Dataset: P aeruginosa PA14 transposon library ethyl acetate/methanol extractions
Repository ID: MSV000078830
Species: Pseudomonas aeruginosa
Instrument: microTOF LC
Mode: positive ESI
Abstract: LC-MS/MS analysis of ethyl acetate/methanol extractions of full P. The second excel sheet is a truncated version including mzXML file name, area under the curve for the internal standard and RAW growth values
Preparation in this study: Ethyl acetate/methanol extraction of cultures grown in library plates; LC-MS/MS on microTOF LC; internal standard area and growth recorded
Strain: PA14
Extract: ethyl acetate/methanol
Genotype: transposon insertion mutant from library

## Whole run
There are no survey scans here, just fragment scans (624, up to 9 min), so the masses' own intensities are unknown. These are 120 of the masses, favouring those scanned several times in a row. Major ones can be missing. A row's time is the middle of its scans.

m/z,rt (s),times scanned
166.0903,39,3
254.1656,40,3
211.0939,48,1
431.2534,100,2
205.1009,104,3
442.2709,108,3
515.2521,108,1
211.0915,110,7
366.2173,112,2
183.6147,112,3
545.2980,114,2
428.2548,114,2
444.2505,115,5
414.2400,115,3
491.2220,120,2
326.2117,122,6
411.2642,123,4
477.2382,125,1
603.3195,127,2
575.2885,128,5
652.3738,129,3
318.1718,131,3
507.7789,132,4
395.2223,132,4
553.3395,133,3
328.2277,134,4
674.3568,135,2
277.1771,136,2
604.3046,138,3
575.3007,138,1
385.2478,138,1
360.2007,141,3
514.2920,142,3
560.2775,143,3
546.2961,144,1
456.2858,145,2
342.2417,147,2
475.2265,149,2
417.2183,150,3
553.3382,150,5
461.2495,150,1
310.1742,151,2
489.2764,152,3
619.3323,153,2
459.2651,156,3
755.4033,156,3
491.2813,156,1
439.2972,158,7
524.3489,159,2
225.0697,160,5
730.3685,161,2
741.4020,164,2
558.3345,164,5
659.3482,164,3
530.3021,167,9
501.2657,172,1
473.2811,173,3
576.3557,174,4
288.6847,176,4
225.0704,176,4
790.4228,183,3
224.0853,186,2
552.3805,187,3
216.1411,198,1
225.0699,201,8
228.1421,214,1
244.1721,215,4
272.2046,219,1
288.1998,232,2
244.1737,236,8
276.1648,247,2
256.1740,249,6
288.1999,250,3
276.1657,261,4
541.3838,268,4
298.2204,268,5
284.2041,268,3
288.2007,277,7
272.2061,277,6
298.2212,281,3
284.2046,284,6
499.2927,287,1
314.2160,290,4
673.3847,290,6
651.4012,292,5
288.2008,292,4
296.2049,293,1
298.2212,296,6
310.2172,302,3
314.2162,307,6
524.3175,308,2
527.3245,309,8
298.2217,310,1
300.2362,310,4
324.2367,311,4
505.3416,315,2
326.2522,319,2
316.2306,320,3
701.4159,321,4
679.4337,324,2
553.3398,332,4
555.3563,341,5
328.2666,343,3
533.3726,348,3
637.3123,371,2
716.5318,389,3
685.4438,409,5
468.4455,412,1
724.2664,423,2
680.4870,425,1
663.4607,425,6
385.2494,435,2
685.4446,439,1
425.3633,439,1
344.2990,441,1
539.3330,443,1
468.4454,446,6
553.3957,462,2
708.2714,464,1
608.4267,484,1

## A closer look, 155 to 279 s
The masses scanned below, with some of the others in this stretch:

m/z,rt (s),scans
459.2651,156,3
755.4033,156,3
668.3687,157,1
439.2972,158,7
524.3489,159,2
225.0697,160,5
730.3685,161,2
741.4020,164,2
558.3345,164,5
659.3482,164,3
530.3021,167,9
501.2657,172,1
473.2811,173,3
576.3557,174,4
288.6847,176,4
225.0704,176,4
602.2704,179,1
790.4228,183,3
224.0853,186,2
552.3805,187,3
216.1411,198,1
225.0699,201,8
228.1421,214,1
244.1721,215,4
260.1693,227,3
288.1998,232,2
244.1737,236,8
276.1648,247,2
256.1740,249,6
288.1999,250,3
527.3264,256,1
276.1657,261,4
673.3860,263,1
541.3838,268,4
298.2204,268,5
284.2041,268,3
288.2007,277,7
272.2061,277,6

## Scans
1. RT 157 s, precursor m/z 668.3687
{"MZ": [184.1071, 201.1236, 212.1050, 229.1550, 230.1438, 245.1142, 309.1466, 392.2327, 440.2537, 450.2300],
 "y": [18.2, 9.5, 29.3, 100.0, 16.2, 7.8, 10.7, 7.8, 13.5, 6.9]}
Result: Ion formula probably C29H50N9O9+. A better scan would help confirm this. Confidence 0.65.
Peak assignments: m/z 201.1236 C9H17N2O3+ | m/z 229.1550 C11H21N2O3+

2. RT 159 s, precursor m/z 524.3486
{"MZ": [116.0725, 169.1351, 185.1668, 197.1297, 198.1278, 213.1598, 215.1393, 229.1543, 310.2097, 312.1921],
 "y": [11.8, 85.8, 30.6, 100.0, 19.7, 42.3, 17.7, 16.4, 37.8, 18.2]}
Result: Likely formula C26H45N5O6 ([M+H]+, ion C26H46N5O6+). A better scan would help confirm this. Confidence 0.82.
Peak assignments: m/z 169.1351 C9H17N2O+ | m/z 185.1668 C10H21N2O+ | m/z 197.1297 C10H17N2O2+ | m/z 198.1278 C14H16N+ | m/z 213.1598 C11H21N2O2+ | m/z 215.1393 C10H19N2O3+ | m/z 229.1543 C11H21N2O3+ | m/z 312.1921 C15H26N3O4+
Structure candidates for C26H45N5O6 [M+H]+, most likely first: 0.48 CC(C)CC(NC(=O)C(N)C(C)C)C(=O)N1CCCC1C(=O)NC(C(=O)N1CCCC1C(=O)O)C(C)C | 0.03 CCC(C)C(NC(=O)C(N)C(C)C)C(=O)N1CCCC1C(=O)NC(C(=O)N1CCCC1C(=O)O)C(C)C (in silico) | 0.49 not listed

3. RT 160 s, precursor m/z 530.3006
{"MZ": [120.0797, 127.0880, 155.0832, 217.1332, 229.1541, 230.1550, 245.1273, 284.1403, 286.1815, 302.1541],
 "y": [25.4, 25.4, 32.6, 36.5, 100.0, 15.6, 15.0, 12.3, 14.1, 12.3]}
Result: Tentatively CCC(C)C(NC(=O)C1CCCN1C(=O)CNC(=O)C1CCCN1C(=O)C(N)Cc1ccccc1)C(=O)O or a related isomer (C27H39N5O6, [M+H]+). Confidence 0.52.
Peak assignments: m/z 120.0797 C8H10N+ | m/z 127.0880 C6H11N2O+ | m/z 155.0832 C7H11N2O2+ | m/z 217.1332 C13H17N2O+ | m/z 229.1541 C11H21N2O3+ | m/z 286.1815 C18H24NO2+
Structure candidates for C27H39N5O6 [M+H]+, most likely first: 0.36 CCC(C)C(NC(=O)C1CCCN1C(=O)CNC(=O)C1CCCN1C(=O)C(N)Cc1ccccc1)C(=O)O | 0.08 CC(C)CC(NC(=O)C1CCCN1C(=O)CNC(=O)C1CCCN1C(=O)C(N)Cc1ccccc1)C(=O)O (in silico) | 0.04 CCC(C)C(NC(=O)C1CCCN1C(=O)C(Cc1ccccc1)NC(=O)C1CCCN1C(=O)CN)C(=O)O | 0.52 not listed

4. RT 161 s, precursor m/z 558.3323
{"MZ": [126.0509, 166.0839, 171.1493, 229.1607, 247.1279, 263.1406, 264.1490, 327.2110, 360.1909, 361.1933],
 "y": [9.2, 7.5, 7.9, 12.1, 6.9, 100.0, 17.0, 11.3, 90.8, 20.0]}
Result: Likely CC(C)C(N)C(=O)NC(C(=O)N1CCCC1C(=O)N1CCCC1C(=O)NC(Cc1ccccc1)C(=O)O)C(C)C or a close isomer (C29H43N5O6, [M+H]+). Confidence 0.74. Likely class: Polypeptides. A better scan would help confirm this.
Peak assignments: m/z 171.1493 C9H19N2O+ | m/z 229.1607 C16H21O+ | m/z 247.1279 C10H19N2O5+ | m/z 264.1490 C17H18N3+

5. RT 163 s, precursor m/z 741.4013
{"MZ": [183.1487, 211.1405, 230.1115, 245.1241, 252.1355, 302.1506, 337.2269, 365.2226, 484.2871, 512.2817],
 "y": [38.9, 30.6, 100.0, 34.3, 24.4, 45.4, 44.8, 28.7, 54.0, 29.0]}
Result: Tentatively CCC(C)C(NC(=O)C1CCCN1C(=O)CNC(=O)C1CCCN1C(=O)C(N)Cc1ccccc1)C(=O)N1CCCC1C(=O)NC(CC(N)=O)C(=O)O or a related isomer (C36H52N8O9, [M+H]+). Confidence 0.60.
Peak assignments: m/z 183.1487 C10H19N2O+

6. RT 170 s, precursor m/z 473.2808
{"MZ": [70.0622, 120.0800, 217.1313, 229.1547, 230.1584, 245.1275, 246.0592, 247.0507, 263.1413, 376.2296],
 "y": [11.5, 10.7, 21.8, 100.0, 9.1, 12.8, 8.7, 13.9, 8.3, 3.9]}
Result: Likely formula C25H36N4O5 ([M+H]+, ion C25H37N4O5+). A better scan would help confirm this. Confidence 0.85.
Peak assignments: m/z 120.0800 C8H10N+ | m/z 229.1547 C11H21N2O3+ | m/z 245.1275 C14H17N2O2+
Structure candidates for C25H36N4O5 [M+H]+, most likely first: 0.15 CCC(C)C(NC(=O)C1CCCN1C(=O)C(Cc1ccccc1)NC(=O)C1CCCN1)C(=O)O (in silico) | 0.03 CC(C)CC(NC(=O)C1CCCN1C(=O)C(Cc1ccccc1)NC(=O)C1CCCN1)C(=O)O (in silico) | 0.82 not listed

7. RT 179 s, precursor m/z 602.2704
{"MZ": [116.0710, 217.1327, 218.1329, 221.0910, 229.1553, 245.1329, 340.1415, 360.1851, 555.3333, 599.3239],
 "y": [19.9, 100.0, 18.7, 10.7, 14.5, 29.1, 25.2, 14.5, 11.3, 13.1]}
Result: Likely formula C29H39N5O7S ([M+H]+, ion C29H40N5O7S+). A better scan would help confirm this. Confidence 0.86.
Peak assignments: m/z 116.0710 C5H10NO2+ | m/z 217.1327 C13H17N2O+ | m/z 218.1329 C9H20N3OS+ | m/z 221.0910 C11H13N2O3+ | m/z 229.1553 C11H21N2O3+
Structure candidates for C29H39N5O7S [M+H]+, most likely first: 0.18 CSCCC(NC(=O)C1CCC(=O)N1)C(=O)N1CCCC1C(=O)NC(Cc1ccccc1)C(=O)N1CCCC1C(=O)O (in silico) | 0.82 not listed

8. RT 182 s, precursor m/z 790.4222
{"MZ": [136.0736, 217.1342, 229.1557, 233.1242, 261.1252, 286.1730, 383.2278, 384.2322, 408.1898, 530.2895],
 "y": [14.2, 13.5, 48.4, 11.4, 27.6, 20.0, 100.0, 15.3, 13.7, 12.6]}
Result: Tentatively CCC(C)C(NC(=O)C1CCCN1C(=O)CNC(=O)C1CCCN1C(=O)C(Cc1ccccc1)NC(=O)C1CCCN1C(=O)C(N)Cc1ccc(O)cc1)C(=O)O or a related isomer (C41H55N7O9, [M+H]+). Confidence 0.66.
Peak assignments: m/z 217.1342 C13H17N2O+ | m/z 229.1557 C11H21N2O3+ | m/z 233.1242 C8H17N4O4+

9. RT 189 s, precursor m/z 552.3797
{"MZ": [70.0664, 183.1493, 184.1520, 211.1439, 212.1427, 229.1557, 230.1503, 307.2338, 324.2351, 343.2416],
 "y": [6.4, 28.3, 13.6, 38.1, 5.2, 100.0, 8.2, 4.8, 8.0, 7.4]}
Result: Ion formula probably C28H50N5O6+. Confidence 0.58.
Peak assignments: m/z 70.0664 C4H8N+ | m/z 183.1493 C10H19N2O+ | m/z 211.1439 C11H19N2O2+ | m/z 212.1427 C15H18N+ | m/z 229.1557 C11H21N2O3+ | m/z 230.1503 C10H20N3O3+ | m/z 307.2338 C13H31N4O4+ | m/z 324.2351 C15H34NO6+
Structure candidates for C28H49N5O6 [M+H]+, most likely first: 0.13 CCC(C)C(N)C(=O)N1CCCC1C(=O)NC(C(=O)N1CCCC1C(=O)NC(C(=O)O)C(C)CC)C(C)CC (in silico) | 0.87 not listed

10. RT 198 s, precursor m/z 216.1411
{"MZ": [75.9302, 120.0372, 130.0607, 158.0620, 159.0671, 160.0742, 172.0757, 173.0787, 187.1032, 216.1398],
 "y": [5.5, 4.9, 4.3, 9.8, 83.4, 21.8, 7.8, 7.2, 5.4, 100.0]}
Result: Tentatively Pseudane V, CCCCCc1cc(=O)c2ccccc2[nH]1 (C14H17NO, [M+H]+). Confidence 0.53. Likely class: Quinolines and derivatives.
Peak assignments: m/z 160.0742 C10H10NO+ | m/z 172.0757 C11H10NO+ | m/z 216.1398 C14H18NO+ (precursor)
Structure candidates for C14H17NO [M+H]+, most likely first: 0.53 Pseudane V, CCCCCc1cc(=O)c2ccccc2[nH]1 | 0.10 2-isopentylquinoline-4-one, CC(C)CCc1cc(=O)c2ccccc2[nH]1 | 0.37 not listed

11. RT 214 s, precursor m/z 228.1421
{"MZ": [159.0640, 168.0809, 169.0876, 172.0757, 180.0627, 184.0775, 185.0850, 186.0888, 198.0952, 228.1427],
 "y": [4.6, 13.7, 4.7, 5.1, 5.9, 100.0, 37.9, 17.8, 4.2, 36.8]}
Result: Likely formula C15H17NO ([M+H]+, ion C15H18NO+). Confidence 0.87.
Peak assignments: m/z 168.0809 C12H10N+ | m/z 172.0757 C11H10NO+ | m/z 184.0775 C12H10NO+

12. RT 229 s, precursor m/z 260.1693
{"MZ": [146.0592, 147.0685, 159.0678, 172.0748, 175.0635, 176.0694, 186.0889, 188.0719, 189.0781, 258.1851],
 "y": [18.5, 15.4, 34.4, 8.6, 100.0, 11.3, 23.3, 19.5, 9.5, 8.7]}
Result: Reads as calcium adduct ion (CaC15H26N+). Confidence 0.82.

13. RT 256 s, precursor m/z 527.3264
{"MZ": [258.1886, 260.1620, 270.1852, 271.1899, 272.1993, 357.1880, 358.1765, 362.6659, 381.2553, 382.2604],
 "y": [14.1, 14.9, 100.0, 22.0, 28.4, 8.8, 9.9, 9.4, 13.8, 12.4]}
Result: Tentatively Rha-C10-C10, CCCCCCCC(CC(=O)O)OC(=O)CC(CCCCCCC)OC1OC(C)C(O)C(O)C1O or a related isomer (C26H48O9, [M+Na]+). A better scan would help confirm this. Confidence 0.67.
Structure candidates for C26H48O9 [M+Na]+, most likely first: 0.33 Rha-C10-C10, CCCCCCCC(CC(=O)O)OC(=O)CC(CCCCCCC)OC1OC(C)C(O)C(O)C1O | 0.03 CC1OC(OCCCCCCCCCC(=O)OCCCCCCCCCC(=O)O)C(O)C(O)C1O | 0.64 not listed

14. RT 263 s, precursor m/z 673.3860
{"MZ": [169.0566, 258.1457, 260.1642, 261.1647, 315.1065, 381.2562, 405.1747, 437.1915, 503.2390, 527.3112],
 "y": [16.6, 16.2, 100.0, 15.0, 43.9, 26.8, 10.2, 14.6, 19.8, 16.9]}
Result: Ion formula probably C32H58NaO13+. A better scan would help confirm this. Confidence 0.62.
Peak assignments: m/z 527.3112 C24H47O12+
Structure candidates for C32H58O13 [M+Na]+, most likely first: 0.35 Rha-Rha-C10-C10, CCCCCCCC(CC(=O)O)OC(=O)CC(CCCCCCC)OC1OC(C)C(O)C(O)C1OC1OC(C)C(O)C(O)C1O | 0.03 CCCCCCCC(CC(=O)O)OC(=O)CC(CCCCCCC)OC1OC(C)C(O)C(OC2OC(C)C(O)C(O)C2O)C1O | 0.03 CCCCCCCC(CC(=O)O)OC(=O)CC(CCCCCCC)OC1(OC2OC(C)C(O)C(O)C2O)COC(C)C(O)C1O | 0.59 not listed

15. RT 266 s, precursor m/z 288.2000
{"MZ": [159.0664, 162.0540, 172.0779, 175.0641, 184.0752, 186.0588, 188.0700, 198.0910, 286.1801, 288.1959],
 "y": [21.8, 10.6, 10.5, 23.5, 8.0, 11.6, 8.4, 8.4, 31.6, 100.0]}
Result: Ion formula probably C18H26NO2+.

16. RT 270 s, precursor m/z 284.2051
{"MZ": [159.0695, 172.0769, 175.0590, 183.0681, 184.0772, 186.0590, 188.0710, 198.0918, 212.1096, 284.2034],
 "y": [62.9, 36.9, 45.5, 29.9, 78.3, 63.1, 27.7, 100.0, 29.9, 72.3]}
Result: Reads as calcium adduct ion (CaC15H32O2+). A better scan would help confirm this. Confidence 0.63.

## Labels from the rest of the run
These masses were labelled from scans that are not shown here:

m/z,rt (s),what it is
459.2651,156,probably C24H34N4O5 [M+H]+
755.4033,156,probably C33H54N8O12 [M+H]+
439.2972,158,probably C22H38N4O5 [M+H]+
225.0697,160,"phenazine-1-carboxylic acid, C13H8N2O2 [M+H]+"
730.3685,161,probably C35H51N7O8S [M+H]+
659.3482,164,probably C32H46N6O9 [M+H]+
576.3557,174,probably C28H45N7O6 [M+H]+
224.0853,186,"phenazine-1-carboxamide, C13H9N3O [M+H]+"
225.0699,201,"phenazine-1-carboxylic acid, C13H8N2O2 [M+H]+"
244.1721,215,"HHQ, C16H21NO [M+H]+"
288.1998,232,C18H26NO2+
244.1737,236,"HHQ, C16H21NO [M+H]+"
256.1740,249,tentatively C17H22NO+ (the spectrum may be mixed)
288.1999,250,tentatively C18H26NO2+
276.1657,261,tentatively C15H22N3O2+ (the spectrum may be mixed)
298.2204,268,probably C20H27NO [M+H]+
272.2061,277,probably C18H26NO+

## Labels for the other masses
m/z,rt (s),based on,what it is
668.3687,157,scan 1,tentatively C29H50N9O9+
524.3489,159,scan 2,probably C26H45N5O6 [M+H]+
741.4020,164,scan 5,"tentatively CCC(C)C(NC(=O)C1CCCN1C(=O)CNC(=O)C1CCCN1C(=O)C(N)Cc1ccccc1)C(=O)N1CCCC1C(=O)NC(CC(N)=O)C(=O)O or an isomer, C36H52N8O9 [M+H]+"
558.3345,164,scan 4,"likely CC(C)C(N)C(=O)NC(C(=O)N1CCCC1C(=O)N1CCCC1C(=O)NC(Cc1ccccc1)C(=O)O)C(C)C or an isomer, C29H43N5O6 [M+H]+"
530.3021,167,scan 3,"tentatively CCC(C)C(NC(=O)C1CCCN1C(=O)CNC(=O)C1CCCN1C(=O)C(N)Cc1ccccc1)C(=O)O or an isomer, C27H39N5O6 [M+H]+"
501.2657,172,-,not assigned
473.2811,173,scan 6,probably C25H36N4O5 [M+H]+
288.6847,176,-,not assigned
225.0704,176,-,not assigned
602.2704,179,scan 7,probably C29H39N5O7S [M+H]+
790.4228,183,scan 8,"tentatively CCC(C)C(NC(=O)C1CCCN1C(=O)CNC(=O)C1CCCN1C(=O)C(Cc1ccccc1)NC(=O)C1CCCN1C(=O)C(N)Cc1ccc(O)cc1)C(=O)O or an isomer, C41H55N7O9 [M+H]+"
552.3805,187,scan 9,tentatively C28H50N5O6+
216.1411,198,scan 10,"tentatively Pseudane V, C14H17NO [M+H]+"
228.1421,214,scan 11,probably C15H17NO [M+H]+
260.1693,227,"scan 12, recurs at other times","probably a calcium adduct ion (perhaps background, or a peak's tail)"
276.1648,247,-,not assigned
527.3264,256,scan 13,"tentatively Rha-C10-C10 or an isomer, C26H48O9 [M+Na]+"
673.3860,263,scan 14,tentatively C32H58NaO13+
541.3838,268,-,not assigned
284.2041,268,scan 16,probably a calcium adduct ion
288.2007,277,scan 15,tentatively C18H26NO2+